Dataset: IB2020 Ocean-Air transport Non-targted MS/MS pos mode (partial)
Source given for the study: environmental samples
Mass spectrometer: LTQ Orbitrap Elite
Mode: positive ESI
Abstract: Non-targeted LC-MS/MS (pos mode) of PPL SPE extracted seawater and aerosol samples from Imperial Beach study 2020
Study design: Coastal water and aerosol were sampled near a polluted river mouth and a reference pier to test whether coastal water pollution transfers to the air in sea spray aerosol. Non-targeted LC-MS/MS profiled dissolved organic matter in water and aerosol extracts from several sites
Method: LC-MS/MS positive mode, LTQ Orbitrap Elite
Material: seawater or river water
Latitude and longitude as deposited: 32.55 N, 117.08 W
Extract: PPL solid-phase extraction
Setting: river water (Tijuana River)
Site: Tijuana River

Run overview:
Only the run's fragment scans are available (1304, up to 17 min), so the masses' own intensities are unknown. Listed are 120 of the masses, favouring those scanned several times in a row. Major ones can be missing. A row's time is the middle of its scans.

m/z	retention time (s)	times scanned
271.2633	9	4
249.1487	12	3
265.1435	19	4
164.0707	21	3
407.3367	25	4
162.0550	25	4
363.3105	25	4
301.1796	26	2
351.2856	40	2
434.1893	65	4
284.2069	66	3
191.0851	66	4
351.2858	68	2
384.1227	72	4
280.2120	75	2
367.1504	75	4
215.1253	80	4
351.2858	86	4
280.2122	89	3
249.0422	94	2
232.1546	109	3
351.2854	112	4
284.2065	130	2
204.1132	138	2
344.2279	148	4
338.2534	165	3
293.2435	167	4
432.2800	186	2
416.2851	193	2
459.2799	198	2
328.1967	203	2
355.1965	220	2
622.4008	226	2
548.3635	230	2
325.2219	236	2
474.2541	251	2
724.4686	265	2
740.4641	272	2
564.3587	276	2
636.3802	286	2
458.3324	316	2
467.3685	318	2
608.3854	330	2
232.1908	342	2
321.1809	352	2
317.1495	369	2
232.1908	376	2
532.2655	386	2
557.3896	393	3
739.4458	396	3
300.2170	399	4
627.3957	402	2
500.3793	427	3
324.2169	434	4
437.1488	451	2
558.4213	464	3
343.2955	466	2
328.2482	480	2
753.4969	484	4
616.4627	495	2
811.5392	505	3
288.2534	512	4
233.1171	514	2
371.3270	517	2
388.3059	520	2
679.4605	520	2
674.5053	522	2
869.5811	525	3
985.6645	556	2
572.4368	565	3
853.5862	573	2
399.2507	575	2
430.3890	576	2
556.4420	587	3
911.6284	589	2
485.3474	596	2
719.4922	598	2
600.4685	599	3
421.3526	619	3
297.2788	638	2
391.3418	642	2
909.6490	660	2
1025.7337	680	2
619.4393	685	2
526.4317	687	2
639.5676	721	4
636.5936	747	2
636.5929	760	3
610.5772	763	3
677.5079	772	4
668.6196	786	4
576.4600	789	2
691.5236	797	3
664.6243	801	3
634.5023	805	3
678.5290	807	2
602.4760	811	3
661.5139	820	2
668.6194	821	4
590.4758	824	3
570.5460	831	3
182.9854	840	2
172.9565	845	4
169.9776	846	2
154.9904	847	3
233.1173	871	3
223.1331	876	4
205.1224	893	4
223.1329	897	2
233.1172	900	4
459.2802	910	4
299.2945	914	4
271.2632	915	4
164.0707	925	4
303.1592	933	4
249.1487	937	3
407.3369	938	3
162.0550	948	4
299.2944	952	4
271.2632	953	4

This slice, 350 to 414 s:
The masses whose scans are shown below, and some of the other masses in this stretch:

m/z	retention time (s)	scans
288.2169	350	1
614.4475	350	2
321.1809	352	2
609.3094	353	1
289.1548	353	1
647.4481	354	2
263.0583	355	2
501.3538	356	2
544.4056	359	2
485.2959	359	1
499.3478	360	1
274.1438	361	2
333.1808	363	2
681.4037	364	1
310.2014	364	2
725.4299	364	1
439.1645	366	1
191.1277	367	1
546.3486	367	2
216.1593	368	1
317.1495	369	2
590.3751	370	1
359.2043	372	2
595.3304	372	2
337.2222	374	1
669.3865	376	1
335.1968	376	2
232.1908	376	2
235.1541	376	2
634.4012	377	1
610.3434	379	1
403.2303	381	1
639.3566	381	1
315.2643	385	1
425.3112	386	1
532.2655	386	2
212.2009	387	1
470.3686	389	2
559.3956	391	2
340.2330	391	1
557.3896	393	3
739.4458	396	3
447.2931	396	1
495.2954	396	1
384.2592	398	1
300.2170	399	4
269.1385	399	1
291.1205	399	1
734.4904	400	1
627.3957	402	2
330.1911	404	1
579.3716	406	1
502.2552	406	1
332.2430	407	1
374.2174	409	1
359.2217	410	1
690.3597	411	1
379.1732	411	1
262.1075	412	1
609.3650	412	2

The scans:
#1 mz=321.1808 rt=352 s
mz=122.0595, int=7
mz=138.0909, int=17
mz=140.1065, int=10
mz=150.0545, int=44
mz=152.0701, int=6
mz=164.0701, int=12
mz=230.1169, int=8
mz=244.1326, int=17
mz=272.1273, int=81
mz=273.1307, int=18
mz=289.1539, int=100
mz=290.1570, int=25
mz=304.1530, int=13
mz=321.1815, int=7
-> Likely formula C17H24N2O4 ([M+H]+, ion C17H25N2O4+).
Peaks:
m/z 321.1815 C17H25N2O4+ precursor
m/z 304.1530 C17H22NO4+
m/z 289.1539 C16H21N2O3+
m/z 272.1273 C16H18NO3+
m/z 244.1326 C15H18NO2+
m/z 230.1169 C14H16NO2+
m/z 164.0701 C9H10NO2+
m/z 152.0701 C8H10NO2+
m/z 150.0545 C8H8NO2+
m/z 140.1065 C8H14NO+
m/z 138.0909 C8H12NO+
m/z 122.0595 C7H8NO+

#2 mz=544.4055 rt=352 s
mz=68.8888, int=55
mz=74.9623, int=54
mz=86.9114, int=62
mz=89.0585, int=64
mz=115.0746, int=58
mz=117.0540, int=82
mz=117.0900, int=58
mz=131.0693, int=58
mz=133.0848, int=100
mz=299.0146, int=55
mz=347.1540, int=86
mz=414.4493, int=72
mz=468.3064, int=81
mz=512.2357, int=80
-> Ion formula probably C26H58NO10+. This scan alone may not settle the call.

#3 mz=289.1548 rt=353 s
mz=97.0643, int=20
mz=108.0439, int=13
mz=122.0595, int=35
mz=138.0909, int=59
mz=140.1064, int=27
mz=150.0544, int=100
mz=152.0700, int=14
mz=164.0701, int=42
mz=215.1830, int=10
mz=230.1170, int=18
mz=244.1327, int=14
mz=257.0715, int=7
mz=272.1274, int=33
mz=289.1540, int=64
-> Ion formula C16H21N2O3+; adduct and structure open.
Peaks:
m/z 289.1540 C16H21N2O3+ precursor
m/z 272.1274 C16H18NO3+
m/z 244.1327 C15H18NO2+
m/z 230.1170 C14H16NO2+
m/z 164.0701 C9H10NO2+
m/z 152.0700 C8H10NO2+
m/z 150.0544 C8H8NO2+
m/z 140.1064 C8H14NO+
m/z 138.0909 C8H12NO+
m/z 122.0595 C7H8NO+
m/z 108.0439 C6H6NO+
m/z 97.0643 C6H9O+

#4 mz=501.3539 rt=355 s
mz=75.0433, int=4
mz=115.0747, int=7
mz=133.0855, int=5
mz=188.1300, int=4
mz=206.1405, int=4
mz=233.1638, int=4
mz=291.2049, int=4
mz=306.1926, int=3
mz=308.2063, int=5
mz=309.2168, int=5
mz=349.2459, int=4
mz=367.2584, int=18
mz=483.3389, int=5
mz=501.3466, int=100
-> Ion formula probably C24H51O10+. What was isolated is the M+2 isotope of that ion.

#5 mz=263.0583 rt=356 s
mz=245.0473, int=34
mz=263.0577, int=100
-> [M+H]+ of C13H11ClN2O2: Clonixin, Cc1c(Cl)cccc1Nc1ncccc1C(=O)O.
Peaks:
m/z 263.0577 C13H12ClN2O2+ precursor
m/z 245.0473 C13H10ClN2O+
Ranked candidates for C13H11ClN2O2 [M+H]+:
Clonixin, Cc1c(Cl)cccc1Nc1ncccc1C(=O)O (94%)
something else (6%)

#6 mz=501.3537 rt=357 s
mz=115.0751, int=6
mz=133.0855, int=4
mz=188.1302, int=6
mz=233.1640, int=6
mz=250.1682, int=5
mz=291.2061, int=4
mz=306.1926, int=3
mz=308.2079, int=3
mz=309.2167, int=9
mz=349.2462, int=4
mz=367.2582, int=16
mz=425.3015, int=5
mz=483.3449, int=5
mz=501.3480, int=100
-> Fragments with one fitting formula: 133.0855 C6H13O3+, 115.0751 C6H11O2+.

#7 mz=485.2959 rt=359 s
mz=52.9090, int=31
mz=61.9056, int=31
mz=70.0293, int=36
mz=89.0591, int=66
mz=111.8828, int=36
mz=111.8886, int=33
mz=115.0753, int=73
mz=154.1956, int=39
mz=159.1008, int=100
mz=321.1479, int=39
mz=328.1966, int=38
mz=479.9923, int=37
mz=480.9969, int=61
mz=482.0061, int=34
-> Ion formula probably C22H45O11+.

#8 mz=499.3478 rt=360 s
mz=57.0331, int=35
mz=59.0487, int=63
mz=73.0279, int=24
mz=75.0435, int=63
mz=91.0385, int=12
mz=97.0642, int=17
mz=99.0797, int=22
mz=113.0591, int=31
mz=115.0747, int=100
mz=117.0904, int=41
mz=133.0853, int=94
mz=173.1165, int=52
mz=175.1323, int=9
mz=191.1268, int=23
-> Ion formula C24H51O10+; adduct and structure open.
Peaks:
m/z 191.1268 C9H19O4+
m/z 175.1323 C9H19O3+
m/z 173.1165 C9H17O3+
m/z 133.0853 C6H13O3+
m/z 117.0904 C6H13O2+
m/z 115.0747 C6H11O2+
m/z 113.0591 C6H9O2+
m/z 99.0797 C6H11O+
m/z 97.0642 C6H9O+
m/z 91.0385 C3H7O3+
m/z 75.0435 C3H7O2+
m/z 73.0279 C3H5O2+
m/z 59.0487 C3H7O+
m/z 57.0331 C3H5O+

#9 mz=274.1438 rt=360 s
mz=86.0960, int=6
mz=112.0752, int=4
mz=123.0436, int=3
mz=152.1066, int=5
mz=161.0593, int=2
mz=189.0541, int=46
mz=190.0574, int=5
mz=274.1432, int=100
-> Tentatively O=C(C=CC=Cc1ccc(O)c(O)c1)N1CCCCC1 (C16H19NO3, [M+H]+). Likely class: Piperidines.
Peaks:
m/z 274.1432 C16H20NO3+ precursor
m/z 189.0541 C11H9O3+
m/z 161.0593 C10H9O2+
m/z 152.1066 C9H14NO+
m/z 123.0436 C7H7O2+
m/z 112.0752 C6H10NO+
m/z 86.0960 C5H12N+
Ranked candidates for C16H19NO3 [M+H]+:
O=C(C=CC=Cc1ccc(O)c(O)c1)N1CCCCC1 (66%)
something else (34%)

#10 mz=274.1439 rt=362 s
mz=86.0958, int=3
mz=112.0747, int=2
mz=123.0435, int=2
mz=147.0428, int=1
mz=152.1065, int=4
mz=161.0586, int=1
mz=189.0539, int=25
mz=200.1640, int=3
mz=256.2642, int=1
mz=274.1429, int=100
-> Tentatively O=C(C=CC=Cc1ccc(O)c(O)c1)N1CCCCC1 (C16H19NO3, [M+H]+).
Peaks:
m/z 274.1429 C16H20NO3+ precursor
m/z 189.0539 C11H9O3+
m/z 161.0586 C10H9O2+
m/z 152.1065 C9H14NO+
m/z 147.0428 C9H7O2+
m/z 123.0435 C7H7O2+
m/z 112.0747 C6H10NO+
m/z 86.0958 C5H12N+
Ranked candidates for C16H19NO3 [M+H]+:
O=C(C=CC=Cc1ccc(O)c(O)c1)N1CCCCC1 (64%)
something else (36%)

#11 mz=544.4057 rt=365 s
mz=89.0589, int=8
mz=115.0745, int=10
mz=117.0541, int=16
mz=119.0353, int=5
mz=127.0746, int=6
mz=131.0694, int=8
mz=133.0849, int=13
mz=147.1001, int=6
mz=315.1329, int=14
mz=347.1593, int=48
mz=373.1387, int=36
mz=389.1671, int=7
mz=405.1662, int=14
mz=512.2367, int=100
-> Ion formula probably C26H58NO10+. This scan alone may not settle the call. Much of the strong signal is not assigned to this ion.

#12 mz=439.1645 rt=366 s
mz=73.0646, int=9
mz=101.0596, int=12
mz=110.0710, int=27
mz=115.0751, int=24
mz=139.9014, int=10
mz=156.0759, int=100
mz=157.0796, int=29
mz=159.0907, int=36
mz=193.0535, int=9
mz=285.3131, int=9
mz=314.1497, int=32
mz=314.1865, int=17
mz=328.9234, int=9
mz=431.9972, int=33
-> Likely formula C22H23ClN6O2 ([M+H]+, ion C22H24ClN6O2+). This scan alone may not settle the call.
Peaks:
m/z 159.0907 C10H11N2+
m/z 156.0759 C6H10N3O2+
m/z 115.0751 C6H11O2+
m/z 110.0710 C5H8N3+
m/z 101.0596 C5H9O2+
m/z 73.0646 C4H9O+

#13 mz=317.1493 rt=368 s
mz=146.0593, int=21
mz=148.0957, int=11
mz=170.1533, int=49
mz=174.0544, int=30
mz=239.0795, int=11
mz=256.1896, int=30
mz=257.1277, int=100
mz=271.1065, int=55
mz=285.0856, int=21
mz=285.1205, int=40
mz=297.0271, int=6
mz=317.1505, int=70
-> Likely formula C17H20N2O4 ([M+H]+, ion C17H21N2O4+).
Peaks:
m/z 317.1505 C17H21N2O4+ precursor
m/z 271.1065 C15H15N2O3+
m/z 257.1277 C15H17N2O2+
m/z 239.0795 C14H11N2O2+
m/z 174.0544 C10H8NO2+
m/z 148.0957 C6H14NO3+
m/z 146.0593 C9H8NO+

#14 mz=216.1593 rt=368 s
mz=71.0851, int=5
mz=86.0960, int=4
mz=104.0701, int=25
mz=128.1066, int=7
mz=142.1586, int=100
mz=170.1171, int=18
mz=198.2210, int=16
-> Likely formula C11H21NO3 ([M+H]+, ion C11H22NO3+). Likely class: Carboxylic acids and derivatives. This scan alone may not settle the call.
Peaks:
m/z 170.1171 C9H16NO2+
m/z 142.1586 C9H20N+
m/z 128.1066 C7H14NO+
m/z 104.0701 C4H10NO2+
m/z 86.0960 C5H12N+
m/z 71.0851 C5H11+

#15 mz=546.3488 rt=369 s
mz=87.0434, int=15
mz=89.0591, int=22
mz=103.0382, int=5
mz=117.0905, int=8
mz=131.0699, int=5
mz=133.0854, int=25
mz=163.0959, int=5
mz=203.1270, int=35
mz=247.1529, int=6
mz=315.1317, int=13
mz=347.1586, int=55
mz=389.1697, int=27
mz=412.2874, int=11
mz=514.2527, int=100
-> Ion formula C24H52NO12+; adduct and structure open. This scan alone may not settle the call.

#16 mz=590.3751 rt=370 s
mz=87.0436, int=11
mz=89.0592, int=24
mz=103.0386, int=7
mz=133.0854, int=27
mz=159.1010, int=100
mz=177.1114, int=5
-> Likely formula C26H52O13 ([M+NH4]+, ion C26H56NO13+). Likely class: Carboxylic acids and derivatives.
Peaks:
m/z 177.1114 C8H17O4+
m/z 159.1010 C8H15O3+
m/z 133.0854 C6H13O3+
m/z 103.0386 C4H7O3+
m/z 89.0592 C4H9O2+
m/z 87.0436 C4H7O2+
Ranked candidates for C26H52O13 [M+NH4]+:
CCCCOC(=O)COCCOCCOCCOCCOCCOCCOCCOCCOCCOCCO (in silico) (14%)
something else (86%)

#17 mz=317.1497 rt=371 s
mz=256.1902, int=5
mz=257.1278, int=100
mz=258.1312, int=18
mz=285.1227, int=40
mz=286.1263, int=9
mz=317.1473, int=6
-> Likely formula C17H20N2O4 ([M+H]+, ion C17H21N2O4+).
Peaks:
m/z 317.1473 C17H21N2O4+ precursor
m/z 285.1227 C16H17N2O3+
m/z 257.1278 C15H17N2O2+

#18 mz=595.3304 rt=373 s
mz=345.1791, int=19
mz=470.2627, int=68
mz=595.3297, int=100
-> Appears at about the same time as scan 16, and together they fit one molecule, C26H52O13, as [M+NH4]+ there and [M+Na]+ here. The ion is then C26H52NaO13+.

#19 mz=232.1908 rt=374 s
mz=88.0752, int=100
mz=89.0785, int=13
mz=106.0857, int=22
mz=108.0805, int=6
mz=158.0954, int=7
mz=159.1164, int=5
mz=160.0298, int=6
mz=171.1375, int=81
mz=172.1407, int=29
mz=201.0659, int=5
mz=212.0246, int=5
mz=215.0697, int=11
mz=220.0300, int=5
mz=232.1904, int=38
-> Likely formula C12H25NO3 ([M+H]+, ion C12H26NO3+). This scan alone may not settle the call.
Peaks:
m/z 232.1904 C12H26NO3+ precursor
m/z 171.1375 C10H19O2+
m/z 108.0805 C7H10N+
m/z 106.0857 C4H12NO2+
m/z 88.0752 C4H10NO+
Ranked candidates for C12H25NO3 [M+H]+:
N,N-bis(2-hydroxyethyl)octanamide, CCCCCCCC(=O)N(CCO)CCO (35%)
something else (65%)

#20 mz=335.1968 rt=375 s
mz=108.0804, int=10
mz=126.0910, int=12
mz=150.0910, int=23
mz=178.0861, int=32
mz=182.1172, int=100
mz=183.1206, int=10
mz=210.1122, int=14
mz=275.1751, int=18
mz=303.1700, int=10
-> Likely formula C18H26N2O4 ([M+H]+, ion C18H27N2O4+).
Peaks:
m/z 275.1751 C16H23N2O2+
m/z 210.1122 C11H16NO3+
m/z 182.1172 C10H16NO2+
m/z 178.0861 C10H12NO2+
m/z 150.0910 C9H12NO+
m/z 126.0910 C7H12NO+
m/z 108.0804 C7H10N+

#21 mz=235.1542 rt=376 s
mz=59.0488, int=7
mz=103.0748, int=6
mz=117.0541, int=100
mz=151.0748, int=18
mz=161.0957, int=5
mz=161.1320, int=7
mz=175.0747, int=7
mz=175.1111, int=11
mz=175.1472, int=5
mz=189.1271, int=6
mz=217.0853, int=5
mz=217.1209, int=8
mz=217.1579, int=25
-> [M+H]+ of C11H22O5; a weak lead is methyl 2-[2-(2-butoxyethoxy)ethoxy]acetate, CCCCOCCOCCOCC(=O)OC or something close to it.
Peaks:
m/z 151.0748 C9H11O2+
m/z 117.0541 C5H9O3+
m/z 103.0748 C5H11O2+
m/z 59.0488 C3H7O+
Ranked candidates for C11H22O5 [M+H]+:
methyl 2-[2-(2-butoxyethoxy)ethoxy]acetate, CCCCOCCOCCOCC(=O)OC (38%)
something else (62%)

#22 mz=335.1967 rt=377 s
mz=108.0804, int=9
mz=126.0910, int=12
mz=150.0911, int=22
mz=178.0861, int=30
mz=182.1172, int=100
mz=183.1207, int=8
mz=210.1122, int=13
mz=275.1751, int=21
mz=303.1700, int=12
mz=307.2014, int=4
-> Likely formula C18H26N2O4 ([M+H]+, ion C18H27N2O4+).
Peaks:
m/z 275.1751 C16H23N2O2+
m/z 210.1122 C11H16NO3+
m/z 182.1172 C10H16NO2+
m/z 178.0861 C10H12NO2+
m/z 150.0911 C9H12NO+
m/z 126.0910 C7H12NO+
m/z 108.0804 C7H10N+

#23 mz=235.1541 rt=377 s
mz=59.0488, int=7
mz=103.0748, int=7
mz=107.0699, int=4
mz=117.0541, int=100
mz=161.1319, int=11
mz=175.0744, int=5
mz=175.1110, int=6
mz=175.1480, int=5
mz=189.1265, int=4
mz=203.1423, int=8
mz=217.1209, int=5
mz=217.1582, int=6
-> [M+H]+ of C11H22O5; a weak lead is methyl 2-[2-(2-butoxyethoxy)ethoxy]acetate, CCCCOCCOCCOCC(=O)OC or something close to it.
Peaks:
m/z 117.0541 C5H9O3+
m/z 107.0699 C4H11O3+
m/z 103.0748 C5H11O2+
m/z 59.0488 C3H7O+
Ranked candidates for C11H22O5 [M+H]+:
methyl 2-[2-(2-butoxyethoxy)ethoxy]acetate, CCCCOCCOCCOCC(=O)OC (38%)
something else (62%)

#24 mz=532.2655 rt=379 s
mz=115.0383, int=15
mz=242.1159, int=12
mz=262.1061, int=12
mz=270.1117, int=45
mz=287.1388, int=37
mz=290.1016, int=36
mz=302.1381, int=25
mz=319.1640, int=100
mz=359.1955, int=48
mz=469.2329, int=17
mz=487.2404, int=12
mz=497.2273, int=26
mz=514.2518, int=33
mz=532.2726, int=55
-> Neutral losses: H2O to 514.2518, H2O + NH3 to 497.2273. Fragments with one fitting formula: 115.0383 C5H7O3+.

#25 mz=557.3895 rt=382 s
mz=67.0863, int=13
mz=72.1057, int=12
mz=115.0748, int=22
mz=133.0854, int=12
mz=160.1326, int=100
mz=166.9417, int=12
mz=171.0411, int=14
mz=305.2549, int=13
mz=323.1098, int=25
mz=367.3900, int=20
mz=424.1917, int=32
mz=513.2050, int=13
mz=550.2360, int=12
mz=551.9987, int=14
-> Ion formula C27H57O11+; adduct and structure open. This scan alone may not settle the call.

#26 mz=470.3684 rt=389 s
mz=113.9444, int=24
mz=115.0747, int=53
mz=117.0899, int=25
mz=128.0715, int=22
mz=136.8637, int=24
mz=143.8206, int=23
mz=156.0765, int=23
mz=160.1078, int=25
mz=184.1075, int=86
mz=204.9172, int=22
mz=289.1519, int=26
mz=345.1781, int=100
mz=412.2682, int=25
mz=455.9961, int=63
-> Ion formula C23H52NO8+; adduct and structure open. This scan alone may not settle the call.

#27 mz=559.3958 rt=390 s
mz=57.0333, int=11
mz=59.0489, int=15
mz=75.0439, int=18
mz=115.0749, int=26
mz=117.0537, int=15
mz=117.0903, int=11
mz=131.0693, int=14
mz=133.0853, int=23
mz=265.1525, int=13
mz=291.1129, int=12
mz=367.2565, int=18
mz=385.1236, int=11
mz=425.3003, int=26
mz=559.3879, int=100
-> Ion formula probably C27H57O11+. What was isolated is the M+2 isotope of that ion.

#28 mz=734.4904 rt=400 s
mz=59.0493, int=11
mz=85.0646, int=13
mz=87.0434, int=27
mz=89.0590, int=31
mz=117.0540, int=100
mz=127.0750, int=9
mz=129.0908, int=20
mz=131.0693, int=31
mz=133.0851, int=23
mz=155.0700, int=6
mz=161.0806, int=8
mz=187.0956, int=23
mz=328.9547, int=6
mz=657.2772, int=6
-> Ion formula probably C34H72NO15+.
Peaks:
m/z 187.0956 C9H15O4+
m/z 161.0806 C7H13O4+
m/z 155.0700 C8H11O3+
m/z 133.0851 C6H13O3+
m/z 131.0693 C6H11O3+
m/z 129.0908 C7H13O2+
m/z 127.0750 C7H11O2+
m/z 117.0540 C5H9O3+
m/z 89.0590 C4H9O2+
m/z 87.0434 C4H7O2+
m/z 85.0646 C5H9O+
m/z 59.0493 C3H7O+
Ranked candidates for C34H68O15 [M+NH4]+:
CCCCCCCOCCOCCOCCOCCOCCOCCOCCOCCOCCOCCOCCOCCOCC(=O)OC (6%)
CCCCCCOCCOCCOCCOCCOCCOCCOCCOCCOCCOCCOCCOCCOCCC(=O)OC (5%)
something else (89%)

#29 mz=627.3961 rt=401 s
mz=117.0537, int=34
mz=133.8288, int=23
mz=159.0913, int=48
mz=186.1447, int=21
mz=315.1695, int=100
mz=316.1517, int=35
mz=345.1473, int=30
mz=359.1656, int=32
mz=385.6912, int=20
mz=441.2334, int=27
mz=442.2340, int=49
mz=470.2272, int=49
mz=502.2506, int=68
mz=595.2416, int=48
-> Fragments with one fitting formula: 159.0913 C10H11N2+, 117.0537 C5H9O3+.

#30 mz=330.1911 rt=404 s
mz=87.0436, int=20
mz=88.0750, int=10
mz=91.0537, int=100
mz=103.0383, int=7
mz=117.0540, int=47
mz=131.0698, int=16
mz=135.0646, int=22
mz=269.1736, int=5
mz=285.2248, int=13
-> Likely formula C16H24O6 ([M+NH4]+, ion C16H28NO6+).
Peaks:
m/z 269.1736 C15H25O4+
m/z 135.0646 C5H11O4+
m/z 131.0698 C6H11O3+
m/z 117.0540 C5H9O3+
m/z 103.0383 C4H7O3+
m/z 91.0537 C7H7+
m/z 87.0436 C4H7O2+
Ranked candidates for C16H24O6 [M+NH4]+:
methyl 2-[2-[2-(2-phenylmethoxyethoxy)ethoxy]ethoxy]acetate, COC(=O)COCCOCCOCCOCc1ccccc1 (22%)
3-[2-[2-(2-phenylmethoxyethoxy)ethoxy]ethoxy]propanoic acid, O=C(O)CCOCCOCCOCCOCc1ccccc1 (11%)
benzyl 3-[2-[2-(2-hydroxyethoxy)ethoxy]ethoxy]propanoate, O=C(CCOCCOCCOCCO)OCc1ccccc1 (7%)
something else (60%)

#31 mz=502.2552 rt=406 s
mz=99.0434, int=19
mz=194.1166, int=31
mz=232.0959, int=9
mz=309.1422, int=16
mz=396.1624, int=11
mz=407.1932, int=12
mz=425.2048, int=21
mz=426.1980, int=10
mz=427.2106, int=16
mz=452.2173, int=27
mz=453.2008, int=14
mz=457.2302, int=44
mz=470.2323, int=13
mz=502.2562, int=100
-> Ranked ion formulas (unconfirmed): C26H36N3O7+ 0.28. Fragments with one fitting formula: 99.0434 C5H7O2+.

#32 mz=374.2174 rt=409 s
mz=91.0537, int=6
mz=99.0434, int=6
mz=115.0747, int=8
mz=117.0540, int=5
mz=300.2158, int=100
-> Ranked ion formulas (unconfirmed): C18H32NO7+ 0.88. Assuming C18H32NO7+: peaks explained: 300.2158 C16H30NO4+, 117.0540 C5H9O3+, 115.0747 C6H11O2+, 99.0434 C5H7O2+, 91.0537 C7H7+. Neutral losses: C2H2O3 to 300.2158.

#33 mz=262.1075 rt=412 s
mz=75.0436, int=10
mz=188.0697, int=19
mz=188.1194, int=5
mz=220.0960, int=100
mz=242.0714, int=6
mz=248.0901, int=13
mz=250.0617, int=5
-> Ion formula C14H16NO4+; adduct and structure open.
Peaks:
m/z 248.0901 C13H14NO4+
m/z 220.0960 C12H14NO3+
m/z 188.0697 C11H10NO2+
m/z 75.0436 C3H7O2+

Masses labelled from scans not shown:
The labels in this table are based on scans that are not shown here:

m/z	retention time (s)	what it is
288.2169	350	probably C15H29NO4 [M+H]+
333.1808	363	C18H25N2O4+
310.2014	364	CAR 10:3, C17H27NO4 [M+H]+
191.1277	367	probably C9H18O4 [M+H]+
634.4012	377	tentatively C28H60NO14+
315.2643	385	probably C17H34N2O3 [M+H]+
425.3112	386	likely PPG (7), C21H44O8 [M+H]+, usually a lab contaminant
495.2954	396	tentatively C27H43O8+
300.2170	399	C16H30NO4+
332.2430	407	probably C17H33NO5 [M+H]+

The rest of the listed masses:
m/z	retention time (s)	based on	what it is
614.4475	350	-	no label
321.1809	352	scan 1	probably C17H24N2O4 [M+H]+
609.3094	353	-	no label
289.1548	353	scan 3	C16H21N2O3+
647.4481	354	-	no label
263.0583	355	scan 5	Clonixin, C13H11ClN2O2 [M+H]+
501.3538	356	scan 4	perhaps an isotope peak of C24H51O10+
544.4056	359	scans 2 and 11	tentatively C26H58NO10+
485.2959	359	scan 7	tentatively C22H45O11+
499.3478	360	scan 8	C24H51O10+
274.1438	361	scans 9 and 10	tentatively O=C(C=CC=Cc1ccc(O)c(O)c1)N1CCCCC1, C16H19NO3 [M+H]+
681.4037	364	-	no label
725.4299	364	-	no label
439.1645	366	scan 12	probably C22H23ClN6O2 [M+H]+
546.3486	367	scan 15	probably C24H52NO12+
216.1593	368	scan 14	probably C11H21NO3 [M+H]+
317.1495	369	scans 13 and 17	probably C17H20N2O4 [M+H]+
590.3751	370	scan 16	probably C26H52O13 [M+NH4]+
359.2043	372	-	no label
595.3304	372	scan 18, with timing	probably [M+Na]+ of the molecule that gives 590.3751 (C26H52O13)
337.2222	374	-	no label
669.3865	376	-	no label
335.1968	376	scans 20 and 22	probably C18H26N2O4 [M+H]+
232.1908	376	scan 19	probably C12H25NO3 [M+H]+
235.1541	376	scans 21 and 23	tentatively methyl 2-[2-(2-butoxyethoxy)ethoxy]acetate or an isomer, C11H22O5 [M+H]+, usually a lab contaminant
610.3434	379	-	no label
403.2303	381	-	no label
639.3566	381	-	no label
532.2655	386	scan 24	no label
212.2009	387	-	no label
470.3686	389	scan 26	probably C23H52NO8+
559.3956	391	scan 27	perhaps an isotope peak of C27H57O11+
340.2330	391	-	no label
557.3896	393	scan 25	probably C27H57O11+
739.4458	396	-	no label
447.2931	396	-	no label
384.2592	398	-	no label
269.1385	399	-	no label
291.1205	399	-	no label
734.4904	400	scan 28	tentatively C34H72NO15+
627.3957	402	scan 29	no label
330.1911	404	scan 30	probably C16H24O6 [M+NH4]+
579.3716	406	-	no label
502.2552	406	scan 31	no label
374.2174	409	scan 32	no label
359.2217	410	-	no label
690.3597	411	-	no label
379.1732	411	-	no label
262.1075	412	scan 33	C14H16NO4+
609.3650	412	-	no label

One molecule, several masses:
- At 370 s, 2 masses probably come from one molecule, C26H52O13: 590.3751 [M+NH4]+ and 595.3304 [M+Na]+.